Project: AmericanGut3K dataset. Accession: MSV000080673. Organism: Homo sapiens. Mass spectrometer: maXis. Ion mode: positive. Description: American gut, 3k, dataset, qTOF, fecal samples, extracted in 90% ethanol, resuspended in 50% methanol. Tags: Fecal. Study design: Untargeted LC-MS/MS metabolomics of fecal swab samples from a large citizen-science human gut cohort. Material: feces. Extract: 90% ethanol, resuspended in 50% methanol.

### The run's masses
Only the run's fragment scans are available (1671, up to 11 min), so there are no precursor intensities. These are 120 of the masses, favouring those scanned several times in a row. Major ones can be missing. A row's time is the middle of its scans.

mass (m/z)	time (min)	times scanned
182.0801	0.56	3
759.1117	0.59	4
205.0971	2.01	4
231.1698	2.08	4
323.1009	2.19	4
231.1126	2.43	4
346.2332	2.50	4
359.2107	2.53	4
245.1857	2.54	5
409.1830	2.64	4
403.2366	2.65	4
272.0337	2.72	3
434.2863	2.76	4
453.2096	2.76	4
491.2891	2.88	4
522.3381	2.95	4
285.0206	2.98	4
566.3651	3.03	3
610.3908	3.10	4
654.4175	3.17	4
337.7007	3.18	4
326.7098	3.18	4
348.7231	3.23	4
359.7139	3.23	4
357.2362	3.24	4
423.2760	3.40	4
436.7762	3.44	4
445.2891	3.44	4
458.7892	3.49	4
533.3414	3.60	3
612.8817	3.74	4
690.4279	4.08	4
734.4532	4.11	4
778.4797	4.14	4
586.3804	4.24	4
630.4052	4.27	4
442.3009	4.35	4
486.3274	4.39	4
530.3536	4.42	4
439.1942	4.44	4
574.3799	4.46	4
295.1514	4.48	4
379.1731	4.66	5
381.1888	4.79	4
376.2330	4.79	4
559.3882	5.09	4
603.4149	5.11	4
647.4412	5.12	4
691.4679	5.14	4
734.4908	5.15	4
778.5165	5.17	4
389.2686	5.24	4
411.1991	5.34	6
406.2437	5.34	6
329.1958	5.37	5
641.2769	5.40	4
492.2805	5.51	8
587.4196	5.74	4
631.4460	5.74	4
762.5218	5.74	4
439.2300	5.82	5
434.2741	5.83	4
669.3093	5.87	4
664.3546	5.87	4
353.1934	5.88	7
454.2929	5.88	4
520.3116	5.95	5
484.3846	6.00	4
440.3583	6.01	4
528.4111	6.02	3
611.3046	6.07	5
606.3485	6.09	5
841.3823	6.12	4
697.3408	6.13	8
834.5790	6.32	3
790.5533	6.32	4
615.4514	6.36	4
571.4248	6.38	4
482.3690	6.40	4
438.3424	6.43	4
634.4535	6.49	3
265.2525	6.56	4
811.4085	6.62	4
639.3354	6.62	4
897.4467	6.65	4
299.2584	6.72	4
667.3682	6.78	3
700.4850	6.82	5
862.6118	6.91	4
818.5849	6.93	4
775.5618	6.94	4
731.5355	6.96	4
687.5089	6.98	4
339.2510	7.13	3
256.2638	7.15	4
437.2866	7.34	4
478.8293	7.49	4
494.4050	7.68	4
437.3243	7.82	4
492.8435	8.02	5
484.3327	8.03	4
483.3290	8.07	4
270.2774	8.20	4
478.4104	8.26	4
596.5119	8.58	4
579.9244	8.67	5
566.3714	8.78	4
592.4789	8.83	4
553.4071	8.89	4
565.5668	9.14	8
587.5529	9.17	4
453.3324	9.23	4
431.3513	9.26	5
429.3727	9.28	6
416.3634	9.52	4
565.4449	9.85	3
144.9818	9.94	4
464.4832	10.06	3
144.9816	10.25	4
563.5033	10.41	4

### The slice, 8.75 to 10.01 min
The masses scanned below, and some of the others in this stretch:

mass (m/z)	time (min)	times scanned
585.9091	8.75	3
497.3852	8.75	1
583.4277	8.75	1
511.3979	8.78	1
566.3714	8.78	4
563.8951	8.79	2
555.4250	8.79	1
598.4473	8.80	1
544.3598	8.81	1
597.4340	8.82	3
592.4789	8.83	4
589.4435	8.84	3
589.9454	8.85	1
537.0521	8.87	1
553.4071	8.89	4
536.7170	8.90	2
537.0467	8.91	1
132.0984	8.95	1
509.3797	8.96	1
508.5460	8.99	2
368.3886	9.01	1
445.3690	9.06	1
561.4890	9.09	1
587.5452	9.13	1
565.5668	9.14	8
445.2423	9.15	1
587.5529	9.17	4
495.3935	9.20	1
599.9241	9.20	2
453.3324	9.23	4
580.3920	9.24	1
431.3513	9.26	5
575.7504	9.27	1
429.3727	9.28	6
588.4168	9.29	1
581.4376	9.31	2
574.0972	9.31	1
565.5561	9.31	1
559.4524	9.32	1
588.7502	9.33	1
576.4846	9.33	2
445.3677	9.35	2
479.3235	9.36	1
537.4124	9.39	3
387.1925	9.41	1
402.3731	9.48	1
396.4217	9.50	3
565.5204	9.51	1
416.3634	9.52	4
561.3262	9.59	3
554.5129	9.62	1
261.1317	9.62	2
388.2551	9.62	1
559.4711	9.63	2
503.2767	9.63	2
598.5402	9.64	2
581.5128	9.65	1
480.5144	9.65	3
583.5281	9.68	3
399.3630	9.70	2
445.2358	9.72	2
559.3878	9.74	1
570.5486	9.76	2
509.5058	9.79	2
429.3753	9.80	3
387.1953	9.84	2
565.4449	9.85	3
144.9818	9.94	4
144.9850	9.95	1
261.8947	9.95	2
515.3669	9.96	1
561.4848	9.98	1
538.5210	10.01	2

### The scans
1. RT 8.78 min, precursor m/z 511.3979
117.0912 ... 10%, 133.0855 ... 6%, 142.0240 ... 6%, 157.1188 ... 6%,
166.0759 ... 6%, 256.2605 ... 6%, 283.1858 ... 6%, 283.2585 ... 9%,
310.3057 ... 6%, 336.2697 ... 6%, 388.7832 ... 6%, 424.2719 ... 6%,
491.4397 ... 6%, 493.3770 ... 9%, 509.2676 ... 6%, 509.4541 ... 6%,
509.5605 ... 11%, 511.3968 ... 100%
Tentative composition C28H56NaO6+. This scan alone may not settle the call.

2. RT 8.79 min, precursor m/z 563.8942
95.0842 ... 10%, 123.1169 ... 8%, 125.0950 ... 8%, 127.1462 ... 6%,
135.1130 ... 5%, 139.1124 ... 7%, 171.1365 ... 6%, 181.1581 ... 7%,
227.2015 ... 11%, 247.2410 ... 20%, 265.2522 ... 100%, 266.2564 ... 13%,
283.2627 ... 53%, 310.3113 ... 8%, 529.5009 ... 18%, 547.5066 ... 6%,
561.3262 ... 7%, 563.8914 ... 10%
Small ions: 139.1124 C9H15O+, 123.1169 C9H15+. No confident formula. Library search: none.

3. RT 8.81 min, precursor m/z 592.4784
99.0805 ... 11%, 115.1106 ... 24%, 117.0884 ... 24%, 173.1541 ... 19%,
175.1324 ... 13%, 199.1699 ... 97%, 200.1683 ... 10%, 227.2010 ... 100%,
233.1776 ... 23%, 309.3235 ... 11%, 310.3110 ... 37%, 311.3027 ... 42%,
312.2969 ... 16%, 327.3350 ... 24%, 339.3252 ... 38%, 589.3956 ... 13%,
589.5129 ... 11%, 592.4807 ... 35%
Tentative composition C32H66NO8+. This scan alone may not settle the call.
Assigned peaks: m/z 99.0805 C6H11O+; m/z 115.1106 C7H15O+; m/z 173.1541 C10H21O2+; m/z 175.1324 C9H19O3+; m/z 199.1699 C12H23O2+; m/z 227.2010 C14H27O2+; m/z 233.1776 C15H23NO+•; m/z 310.3110 C20H40NO+; m/z 339.3252 C22H43O2+; m/z 592.4807 C32H66NO8+ precursor

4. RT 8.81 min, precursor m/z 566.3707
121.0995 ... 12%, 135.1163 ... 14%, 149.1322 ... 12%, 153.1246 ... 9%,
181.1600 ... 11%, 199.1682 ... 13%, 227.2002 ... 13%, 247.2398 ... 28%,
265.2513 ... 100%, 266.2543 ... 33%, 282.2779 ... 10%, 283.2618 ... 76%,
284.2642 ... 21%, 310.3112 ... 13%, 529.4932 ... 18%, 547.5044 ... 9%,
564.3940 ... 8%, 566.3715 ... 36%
Small ions: 149.1322 C11H17+, 135.1163 C10H15+. No confident formula. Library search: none.

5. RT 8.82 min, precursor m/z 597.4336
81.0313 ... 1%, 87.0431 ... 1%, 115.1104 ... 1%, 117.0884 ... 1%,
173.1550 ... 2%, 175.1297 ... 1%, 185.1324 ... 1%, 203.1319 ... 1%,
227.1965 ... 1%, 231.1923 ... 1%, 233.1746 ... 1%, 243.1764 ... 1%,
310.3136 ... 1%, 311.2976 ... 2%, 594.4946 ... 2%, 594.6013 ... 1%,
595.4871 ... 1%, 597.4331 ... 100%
Tentative composition C32H62NaO8+. Another ion of the same compound would help confirm this.

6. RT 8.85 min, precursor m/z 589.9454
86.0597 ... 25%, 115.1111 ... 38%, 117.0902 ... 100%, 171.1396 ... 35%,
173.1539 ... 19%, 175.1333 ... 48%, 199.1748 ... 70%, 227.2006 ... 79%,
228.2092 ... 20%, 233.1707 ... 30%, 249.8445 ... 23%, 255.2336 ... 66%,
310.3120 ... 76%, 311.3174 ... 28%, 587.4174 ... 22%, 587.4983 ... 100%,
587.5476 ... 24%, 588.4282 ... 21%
Small ions: 173.1539 C10H21O2+, 86.0597 C4H8NO+. No confident formula. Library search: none.

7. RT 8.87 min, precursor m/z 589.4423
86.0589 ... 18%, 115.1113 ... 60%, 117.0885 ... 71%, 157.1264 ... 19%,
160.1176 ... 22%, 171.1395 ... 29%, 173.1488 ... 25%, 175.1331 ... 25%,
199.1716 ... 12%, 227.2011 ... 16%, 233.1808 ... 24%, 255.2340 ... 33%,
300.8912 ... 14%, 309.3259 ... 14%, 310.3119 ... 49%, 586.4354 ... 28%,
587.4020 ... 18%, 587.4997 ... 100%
Tentative composition C36H61O6+. This scan alone may not settle the call. Much of the strong signal is not assigned to this ion.

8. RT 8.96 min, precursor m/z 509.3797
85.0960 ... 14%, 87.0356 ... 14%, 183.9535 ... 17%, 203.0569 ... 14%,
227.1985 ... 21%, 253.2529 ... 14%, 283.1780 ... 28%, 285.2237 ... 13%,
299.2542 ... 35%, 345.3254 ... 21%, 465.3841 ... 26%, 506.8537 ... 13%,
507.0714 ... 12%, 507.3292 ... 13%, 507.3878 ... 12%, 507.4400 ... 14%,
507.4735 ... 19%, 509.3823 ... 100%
Tentative composition C30H53O6+. This scan alone may not settle the call.

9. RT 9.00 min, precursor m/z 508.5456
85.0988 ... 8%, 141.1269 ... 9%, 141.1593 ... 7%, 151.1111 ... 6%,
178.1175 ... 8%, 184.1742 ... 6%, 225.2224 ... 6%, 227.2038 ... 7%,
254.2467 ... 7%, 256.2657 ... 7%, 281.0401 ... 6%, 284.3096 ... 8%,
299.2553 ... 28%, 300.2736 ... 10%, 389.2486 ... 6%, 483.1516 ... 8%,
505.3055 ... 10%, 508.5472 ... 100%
Tentative composition C34H70NO+. This scan alone may not settle the call.

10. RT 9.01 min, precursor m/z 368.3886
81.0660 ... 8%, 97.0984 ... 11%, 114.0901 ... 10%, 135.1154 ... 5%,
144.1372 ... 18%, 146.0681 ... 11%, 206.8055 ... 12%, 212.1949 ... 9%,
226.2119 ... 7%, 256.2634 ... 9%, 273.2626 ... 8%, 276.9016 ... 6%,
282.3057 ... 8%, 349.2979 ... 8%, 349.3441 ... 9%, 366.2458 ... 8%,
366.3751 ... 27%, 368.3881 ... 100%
The ion is C24H50NO+.

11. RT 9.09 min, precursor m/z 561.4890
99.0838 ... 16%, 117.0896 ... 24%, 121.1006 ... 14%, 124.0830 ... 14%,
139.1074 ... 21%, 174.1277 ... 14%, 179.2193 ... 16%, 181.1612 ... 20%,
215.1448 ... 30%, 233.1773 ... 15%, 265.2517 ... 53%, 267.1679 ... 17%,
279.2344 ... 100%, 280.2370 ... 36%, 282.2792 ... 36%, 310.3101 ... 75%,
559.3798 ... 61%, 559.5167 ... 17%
Tentative composition C36H65O4+. Much of the strong signal is not assigned to this ion.

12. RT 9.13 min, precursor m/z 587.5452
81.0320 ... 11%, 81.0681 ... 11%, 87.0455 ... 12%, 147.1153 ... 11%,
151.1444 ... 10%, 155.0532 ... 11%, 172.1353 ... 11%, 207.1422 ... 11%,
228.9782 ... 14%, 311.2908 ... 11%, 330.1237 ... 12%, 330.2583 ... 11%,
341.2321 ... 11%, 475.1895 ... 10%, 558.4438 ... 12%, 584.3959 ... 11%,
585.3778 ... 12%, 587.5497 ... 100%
The ion is C36H72N2NaO2+. Another ion of the same compound would help confirm this.

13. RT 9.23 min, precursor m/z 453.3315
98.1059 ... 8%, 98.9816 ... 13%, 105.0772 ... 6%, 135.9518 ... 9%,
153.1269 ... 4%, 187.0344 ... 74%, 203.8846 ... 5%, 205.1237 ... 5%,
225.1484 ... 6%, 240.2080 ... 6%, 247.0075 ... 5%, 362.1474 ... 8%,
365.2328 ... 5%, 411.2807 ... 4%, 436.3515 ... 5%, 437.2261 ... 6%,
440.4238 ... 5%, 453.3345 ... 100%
Tentative composition C23H50O6P+. This scan alone may not settle the call.

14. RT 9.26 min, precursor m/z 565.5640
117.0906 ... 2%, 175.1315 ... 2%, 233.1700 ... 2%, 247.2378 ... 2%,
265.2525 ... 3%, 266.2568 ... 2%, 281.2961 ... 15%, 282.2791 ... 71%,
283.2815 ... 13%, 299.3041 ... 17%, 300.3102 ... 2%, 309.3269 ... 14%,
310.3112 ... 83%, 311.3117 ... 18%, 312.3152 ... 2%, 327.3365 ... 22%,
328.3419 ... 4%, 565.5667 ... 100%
Likely N-[2-(hexadecanoylamino)ethyl]octadecanamide, CCCCCCCCCCCCCCCCCC(=O)NCCNC(=O)CCCCCCCCCCCCCCC or a close isomer (C36H72N2O2, [M+H]+). Class: Fatty Acyls.
Assigned peaks: m/z 265.2525 C18H33O+; m/z 281.2961 C18H37N2+; m/z 282.2791 C18H36NO+; m/z 299.3041 C18H39N2O+; m/z 309.3269 C20H41N2+; m/z 310.3112 C20H40NO+; m/z 327.3365 C20H43N2O+; m/z 565.5667 C36H73N2O2+ precursor

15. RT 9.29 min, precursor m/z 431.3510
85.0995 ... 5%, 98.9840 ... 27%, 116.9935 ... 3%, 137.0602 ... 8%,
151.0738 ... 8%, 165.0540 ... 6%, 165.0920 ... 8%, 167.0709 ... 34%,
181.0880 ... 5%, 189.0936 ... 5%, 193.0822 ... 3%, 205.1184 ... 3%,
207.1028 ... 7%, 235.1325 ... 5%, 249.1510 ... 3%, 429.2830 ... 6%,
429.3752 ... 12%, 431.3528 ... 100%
Tentative composition C28H47O3+. This scan alone may not settle the call.

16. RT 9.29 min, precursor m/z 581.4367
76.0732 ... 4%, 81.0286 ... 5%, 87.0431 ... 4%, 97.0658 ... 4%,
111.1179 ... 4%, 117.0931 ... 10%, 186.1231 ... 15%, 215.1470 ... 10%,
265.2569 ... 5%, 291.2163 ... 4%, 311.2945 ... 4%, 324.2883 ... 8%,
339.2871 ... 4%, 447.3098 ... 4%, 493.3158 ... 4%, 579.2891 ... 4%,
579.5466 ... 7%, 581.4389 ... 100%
Tentative composition C32H62NaO7+. This scan alone may not settle the call.

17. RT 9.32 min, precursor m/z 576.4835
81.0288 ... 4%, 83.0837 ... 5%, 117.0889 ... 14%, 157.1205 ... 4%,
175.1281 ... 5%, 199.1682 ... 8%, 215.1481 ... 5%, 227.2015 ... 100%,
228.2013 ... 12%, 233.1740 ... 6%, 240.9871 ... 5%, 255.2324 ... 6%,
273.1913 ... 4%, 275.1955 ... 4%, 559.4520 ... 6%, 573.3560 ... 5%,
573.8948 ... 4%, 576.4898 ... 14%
Tentative composition C32H66NO7+.
Assigned peaks: m/z 199.1682 C12H23O2+; m/z 227.2015 C14H27O2+; m/z 233.1740 C12H25O4+; m/z 255.2324 C16H31O2+

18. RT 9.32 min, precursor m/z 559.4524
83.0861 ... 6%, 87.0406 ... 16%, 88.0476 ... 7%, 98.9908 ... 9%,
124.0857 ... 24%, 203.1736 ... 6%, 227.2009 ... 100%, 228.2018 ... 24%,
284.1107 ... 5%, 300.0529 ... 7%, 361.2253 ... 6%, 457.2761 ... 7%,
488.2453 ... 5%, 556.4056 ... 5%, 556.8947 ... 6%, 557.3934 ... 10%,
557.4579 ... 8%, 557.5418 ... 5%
Tentative composition C32H63O7+. This scan alone may not settle the call.
Structure candidates for C32H62O7 [M+H]+, most likely first: CCCCCCCCCCCC(=O)OCCOCCOCCOCCOC(=O)CCCCCCCCCCC: 13%; other: 87%
Assigned peaks: m/z 83.0861 C6H11+; m/z 227.2009 C14H27O2+

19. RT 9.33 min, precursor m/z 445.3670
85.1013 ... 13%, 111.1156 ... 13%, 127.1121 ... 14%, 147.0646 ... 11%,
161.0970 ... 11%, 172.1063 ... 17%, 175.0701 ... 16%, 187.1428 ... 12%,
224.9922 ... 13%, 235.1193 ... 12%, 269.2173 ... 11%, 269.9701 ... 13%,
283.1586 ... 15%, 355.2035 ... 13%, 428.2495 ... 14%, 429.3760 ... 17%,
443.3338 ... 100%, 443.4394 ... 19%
Tentative composition C29H49O3+. This scan alone may not settle the call.

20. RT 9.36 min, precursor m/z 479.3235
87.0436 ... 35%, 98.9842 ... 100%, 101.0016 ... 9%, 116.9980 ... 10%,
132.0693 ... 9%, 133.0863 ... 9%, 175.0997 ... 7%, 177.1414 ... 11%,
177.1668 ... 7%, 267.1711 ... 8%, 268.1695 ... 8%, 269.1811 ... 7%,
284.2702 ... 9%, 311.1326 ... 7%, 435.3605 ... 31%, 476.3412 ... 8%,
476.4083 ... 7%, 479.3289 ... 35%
Small ions: 133.0863 C6H13O3+, 87.0436 C4H7O2+. No confident formula. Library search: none.

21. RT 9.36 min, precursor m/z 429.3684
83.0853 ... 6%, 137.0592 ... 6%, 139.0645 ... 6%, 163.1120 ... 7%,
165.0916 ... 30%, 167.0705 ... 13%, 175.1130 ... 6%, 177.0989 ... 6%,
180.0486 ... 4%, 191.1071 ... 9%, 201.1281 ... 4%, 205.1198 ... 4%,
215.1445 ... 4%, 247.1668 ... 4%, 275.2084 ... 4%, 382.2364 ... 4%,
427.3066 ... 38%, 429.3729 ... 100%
Small ions: 165.0916 C10H13O2+, 163.1120 C11H15O+, 83.0853 C6H11+. No confident formula. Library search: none.

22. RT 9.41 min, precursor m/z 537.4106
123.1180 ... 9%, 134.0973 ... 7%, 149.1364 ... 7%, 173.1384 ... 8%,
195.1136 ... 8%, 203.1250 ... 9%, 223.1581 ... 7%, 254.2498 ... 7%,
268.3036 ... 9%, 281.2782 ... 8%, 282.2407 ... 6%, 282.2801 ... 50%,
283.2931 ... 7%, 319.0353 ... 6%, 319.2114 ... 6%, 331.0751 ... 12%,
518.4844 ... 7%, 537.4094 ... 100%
Tentative composition C30H58NaO6+. Another ion of the same compound would help confirm this.

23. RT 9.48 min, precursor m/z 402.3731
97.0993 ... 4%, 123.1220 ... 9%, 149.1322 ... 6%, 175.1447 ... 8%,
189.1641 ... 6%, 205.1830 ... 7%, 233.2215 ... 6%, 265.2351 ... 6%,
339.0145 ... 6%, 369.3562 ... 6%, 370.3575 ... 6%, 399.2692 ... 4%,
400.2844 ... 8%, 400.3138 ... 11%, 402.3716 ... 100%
Tentative composition C27H48NO+. This scan alone may not settle the call.

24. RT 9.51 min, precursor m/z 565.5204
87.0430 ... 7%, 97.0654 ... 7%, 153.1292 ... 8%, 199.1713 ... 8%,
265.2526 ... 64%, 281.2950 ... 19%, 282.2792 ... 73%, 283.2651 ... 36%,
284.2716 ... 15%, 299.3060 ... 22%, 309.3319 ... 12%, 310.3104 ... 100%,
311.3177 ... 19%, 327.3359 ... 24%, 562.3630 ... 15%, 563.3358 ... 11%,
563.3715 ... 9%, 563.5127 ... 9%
Tentative composition C36H69O4+. Much of the strong signal is not assigned to this ion.

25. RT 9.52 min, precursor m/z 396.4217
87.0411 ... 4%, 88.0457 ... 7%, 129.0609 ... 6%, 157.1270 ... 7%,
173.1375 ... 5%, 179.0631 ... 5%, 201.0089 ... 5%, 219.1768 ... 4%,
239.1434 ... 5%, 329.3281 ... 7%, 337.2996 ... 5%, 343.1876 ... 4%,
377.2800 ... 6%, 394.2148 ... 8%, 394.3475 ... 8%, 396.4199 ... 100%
Tentative composition C26H54NO+. This scan alone may not settle the call.

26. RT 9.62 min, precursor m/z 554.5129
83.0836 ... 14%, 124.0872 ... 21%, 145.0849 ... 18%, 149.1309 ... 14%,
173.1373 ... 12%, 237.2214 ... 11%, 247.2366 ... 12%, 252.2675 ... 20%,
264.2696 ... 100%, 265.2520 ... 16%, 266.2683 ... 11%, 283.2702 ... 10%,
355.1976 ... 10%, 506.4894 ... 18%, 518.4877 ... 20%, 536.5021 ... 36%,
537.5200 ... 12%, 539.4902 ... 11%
Likely formula C34H67NO4 ([M+H]+, ion C34H68NO4+).
Assigned peaks: m/z 145.0849 C7H13O3+; m/z 237.2214 C16H29O+; m/z 252.2675 C17H34N+; m/z 264.2696 C18H34N+; m/z 265.2520 C18H33O+; m/z 506.4894 C33H64NO2+ loss of CH4O2; m/z 536.5021 C34H66NO3+ loss of H2O

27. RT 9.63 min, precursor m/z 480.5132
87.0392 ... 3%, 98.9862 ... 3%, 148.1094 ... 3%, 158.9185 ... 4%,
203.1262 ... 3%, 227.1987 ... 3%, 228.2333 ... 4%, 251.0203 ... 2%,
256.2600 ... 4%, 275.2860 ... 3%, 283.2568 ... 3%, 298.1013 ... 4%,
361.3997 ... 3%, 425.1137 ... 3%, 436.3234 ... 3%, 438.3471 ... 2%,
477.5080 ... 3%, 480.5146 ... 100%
Tentative composition C32H66NO+.

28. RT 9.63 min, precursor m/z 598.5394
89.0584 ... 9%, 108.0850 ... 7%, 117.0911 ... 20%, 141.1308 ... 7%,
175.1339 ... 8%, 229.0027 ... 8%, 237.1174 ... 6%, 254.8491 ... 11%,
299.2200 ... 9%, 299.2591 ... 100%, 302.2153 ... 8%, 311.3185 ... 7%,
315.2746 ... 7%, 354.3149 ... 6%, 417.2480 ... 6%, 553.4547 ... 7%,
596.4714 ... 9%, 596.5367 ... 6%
Likely formula C36H68O5 ([M+NH4]+, ion C36H72NO5+).
Assigned peaks: m/z 117.0911 C6H13O2+; m/z 299.2200 C17H31O4+; m/z 299.2591 C18H35O3+

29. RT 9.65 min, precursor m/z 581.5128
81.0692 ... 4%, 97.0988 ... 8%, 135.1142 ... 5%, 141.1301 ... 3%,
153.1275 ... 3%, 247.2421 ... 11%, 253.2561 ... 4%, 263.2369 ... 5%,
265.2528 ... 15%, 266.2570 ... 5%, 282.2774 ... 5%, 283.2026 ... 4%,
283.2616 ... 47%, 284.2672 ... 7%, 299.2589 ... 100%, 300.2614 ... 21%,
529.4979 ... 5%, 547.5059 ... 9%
Comes out with scan 28, and together they fit one molecule, C36H68O5, as [M+NH4]+ there and [M+H]+ here. That would make the ion C36H69O5+.
Assigned peaks: m/z 247.2421 C18H31+; m/z 263.2369 C18H31O+; m/z 265.2528 C18H33O+; m/z 283.2616 C18H35O2+; m/z 299.2589 C18H35O3+

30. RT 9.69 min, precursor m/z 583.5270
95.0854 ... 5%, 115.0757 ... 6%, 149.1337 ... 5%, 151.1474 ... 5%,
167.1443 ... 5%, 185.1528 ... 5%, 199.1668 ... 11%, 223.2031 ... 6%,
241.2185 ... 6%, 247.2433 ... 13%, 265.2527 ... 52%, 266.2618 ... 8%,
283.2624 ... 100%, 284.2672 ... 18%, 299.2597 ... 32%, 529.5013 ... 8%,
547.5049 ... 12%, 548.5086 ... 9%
The ion is C36H71O5+. This scan alone may not settle the call.
Structure candidates for C36H70O5 [M+H]+, most likely first: 12-(12-hydroxyoctadecanoyloxy)octadecanoic acid, CCCCCCC(O)CCCCCCCCCCC(=O)OC(CCCCCC)CCCCCCCCCCC(=O)O: 18%; 12-(7-hydroxyoctadecanoyloxy)octadecanoic acid, CCCCCCCCCCCC(O)CCCCCC(=O)OC(CCCCCC)CCCCCCCCCCC(=O)O: 7%; 2-(2-hexadecanoyloxyethoxy)ethyl hexadecanoate, CCCCCCCCCCCCCCCC(=O)OCCOCCOC(=O)CCCCCCCCCCCCCCC: 4%; 4-(12-hydroxyoctadecanoyloxy)octadecanoic acid, CCCCCCCCCCCCCCC(CCC(=O)O)OC(=O)CCCCCCCCCCC(O)CCCCCC: 3%; other: 68%
Assigned peaks: m/z 95.0854 C7H11+; m/z 115.0757 C6H11O2+; m/z 151.1474 C11H19+; m/z 185.1528 C11H21O2+; m/z 265.2527 C18H33O+; m/z 283.2624 C18H35O2+; m/z 547.5049 C36H67O3+ loss of 2 H2O

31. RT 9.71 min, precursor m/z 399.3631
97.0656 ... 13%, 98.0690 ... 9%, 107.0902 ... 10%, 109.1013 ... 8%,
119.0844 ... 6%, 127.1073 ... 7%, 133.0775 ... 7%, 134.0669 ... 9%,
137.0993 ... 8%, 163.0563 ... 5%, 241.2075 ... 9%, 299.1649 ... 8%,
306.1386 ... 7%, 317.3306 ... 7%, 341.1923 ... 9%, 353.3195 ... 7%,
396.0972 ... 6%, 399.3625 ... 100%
Tentative composition C28H47O+. This scan alone may not settle the call.

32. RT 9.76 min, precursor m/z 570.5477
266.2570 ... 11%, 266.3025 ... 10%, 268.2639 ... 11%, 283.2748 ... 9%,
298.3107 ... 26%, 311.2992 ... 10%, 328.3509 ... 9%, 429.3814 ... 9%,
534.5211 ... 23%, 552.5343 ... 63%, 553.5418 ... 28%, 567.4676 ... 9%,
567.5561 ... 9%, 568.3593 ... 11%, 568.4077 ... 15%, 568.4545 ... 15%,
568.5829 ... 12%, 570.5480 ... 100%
Tentative composition C35H72NO4+.
Assigned peaks: m/z 268.2639 C17H34NO+; m/z 298.3107 C19H40NO+; m/z 534.5211 C35H68NO2+ loss of 2 H2O; m/z 552.5343 C35H70NO3+ loss of H2O; m/z 570.5480 C35H72NO4+ precursor

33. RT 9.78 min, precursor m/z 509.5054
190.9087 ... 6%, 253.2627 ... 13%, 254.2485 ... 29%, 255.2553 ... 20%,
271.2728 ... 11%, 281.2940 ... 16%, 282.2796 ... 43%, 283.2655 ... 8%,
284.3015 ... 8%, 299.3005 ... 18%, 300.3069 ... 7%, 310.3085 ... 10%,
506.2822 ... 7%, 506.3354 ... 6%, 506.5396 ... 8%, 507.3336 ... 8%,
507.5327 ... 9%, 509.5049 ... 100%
The ion is C32H65N2O2+. This scan alone may not settle the call.

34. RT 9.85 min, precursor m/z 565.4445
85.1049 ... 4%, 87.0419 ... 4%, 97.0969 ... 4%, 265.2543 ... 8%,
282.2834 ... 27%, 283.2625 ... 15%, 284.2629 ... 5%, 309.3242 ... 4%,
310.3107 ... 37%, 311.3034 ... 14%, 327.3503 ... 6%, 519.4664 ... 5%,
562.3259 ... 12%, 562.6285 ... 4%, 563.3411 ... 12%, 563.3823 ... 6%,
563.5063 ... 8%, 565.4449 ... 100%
Tentative composition C32H62NaO6+. Another ion of the same compound would help confirm this.

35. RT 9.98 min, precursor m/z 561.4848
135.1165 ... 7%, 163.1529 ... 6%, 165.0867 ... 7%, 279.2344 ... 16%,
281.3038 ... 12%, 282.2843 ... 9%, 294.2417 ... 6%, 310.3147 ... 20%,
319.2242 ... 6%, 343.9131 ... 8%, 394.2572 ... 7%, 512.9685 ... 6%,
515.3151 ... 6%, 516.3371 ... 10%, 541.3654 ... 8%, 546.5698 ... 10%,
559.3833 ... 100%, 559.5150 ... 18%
Tentative composition C36H65O4+. This scan alone may not settle the call. Much of the strong signal is not assigned to this ion.

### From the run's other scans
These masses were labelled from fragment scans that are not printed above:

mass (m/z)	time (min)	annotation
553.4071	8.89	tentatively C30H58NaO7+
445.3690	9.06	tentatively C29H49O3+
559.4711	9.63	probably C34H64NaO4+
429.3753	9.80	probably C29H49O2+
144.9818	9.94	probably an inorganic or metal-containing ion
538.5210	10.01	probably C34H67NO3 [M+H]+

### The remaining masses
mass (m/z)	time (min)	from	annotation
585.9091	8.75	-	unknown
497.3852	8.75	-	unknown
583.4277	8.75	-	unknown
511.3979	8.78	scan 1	tentatively C28H56NaO6+
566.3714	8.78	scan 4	unknown
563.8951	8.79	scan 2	unknown
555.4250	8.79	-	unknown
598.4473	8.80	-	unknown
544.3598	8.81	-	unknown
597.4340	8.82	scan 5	tentatively C32H62NaO8+
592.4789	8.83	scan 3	tentatively C32H66NO8+
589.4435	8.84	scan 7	tentatively C36H61O6+ (the spectrum may be mixed)
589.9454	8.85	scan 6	unknown
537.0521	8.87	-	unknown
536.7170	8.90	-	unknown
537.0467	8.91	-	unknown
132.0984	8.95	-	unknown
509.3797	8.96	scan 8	tentatively C30H53O6+
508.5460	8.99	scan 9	tentatively C34H70NO+
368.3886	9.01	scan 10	probably C24H50NO+
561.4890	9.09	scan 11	tentatively C36H65O4+ (the spectrum may be mixed)
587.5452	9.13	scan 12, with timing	probably [M+Na]+ of the molecule that gives 565.5668 (likely N-[2-(hexadecanoylamino)ethyl]octadecanamide or an isomer), usually a lab contaminant
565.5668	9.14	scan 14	likely N-[2-(hexadecanoylamino)ethyl]octadecanamide or an isomer, C36H72N2O2 [M+H]+, usually a lab contaminant
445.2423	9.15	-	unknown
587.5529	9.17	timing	probably [M+Na]+ of the molecule that gives 565.5668 (likely N-[2-(hexadecanoylamino)ethyl]octadecanamide or an isomer), usually a lab contaminant
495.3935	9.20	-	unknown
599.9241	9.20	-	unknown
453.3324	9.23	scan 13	tentatively C23H50O6P+
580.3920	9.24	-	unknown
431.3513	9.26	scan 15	tentatively C28H47O3+
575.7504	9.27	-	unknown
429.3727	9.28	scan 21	unknown
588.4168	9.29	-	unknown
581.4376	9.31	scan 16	tentatively C32H62NaO7+
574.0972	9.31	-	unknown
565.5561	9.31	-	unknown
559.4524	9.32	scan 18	tentatively C32H63O7+
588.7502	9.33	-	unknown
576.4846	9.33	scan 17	tentatively C32H66NO7+
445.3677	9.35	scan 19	tentatively C29H49O3+
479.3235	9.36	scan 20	unknown
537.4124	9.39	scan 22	tentatively C30H58NaO6+
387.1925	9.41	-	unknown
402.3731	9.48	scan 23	tentatively C27H48NO+
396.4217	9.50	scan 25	tentatively C26H54NO+
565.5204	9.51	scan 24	tentatively C36H69O4+ (the spectrum may be mixed)
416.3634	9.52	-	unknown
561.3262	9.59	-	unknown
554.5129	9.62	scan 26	probably C34H67NO4 [M+H]+
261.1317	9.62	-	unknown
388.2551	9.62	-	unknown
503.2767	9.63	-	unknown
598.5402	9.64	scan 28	probably C36H68O5 [M+NH4]+
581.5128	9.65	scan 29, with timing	probably [M+H]+ of the molecule that gives 598.5402 (C36H68O5)
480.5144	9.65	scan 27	tentatively C32H66NO+
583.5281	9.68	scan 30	probably C36H71O5+
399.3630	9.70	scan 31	tentatively C28H47O+
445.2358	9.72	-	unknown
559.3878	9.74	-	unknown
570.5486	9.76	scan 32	tentatively C35H72NO4+
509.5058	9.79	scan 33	probably C32H65N2O2+
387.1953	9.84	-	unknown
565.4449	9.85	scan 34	tentatively C32H62NaO6+
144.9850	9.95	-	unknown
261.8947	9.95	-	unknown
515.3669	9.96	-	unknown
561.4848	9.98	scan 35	tentatively C36H65O4+ (the spectrum may be mixed)

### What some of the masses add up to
- At 9.14 min, 3 masses probably come from one molecule, likely N-[2-(hexadecanoylamino)ethyl]octadecanamide or an isomer (C36H72N2O2), usually a lab contaminant: 565.5668 [M+H]+, 587.5452 [M+Na]+ and 587.5529 [M+Na]+.
- At 9.64 min, 2 masses probably come from one molecule, C36H68O5: 598.5402 [M+NH4]+ and 581.5128 [M+H]+.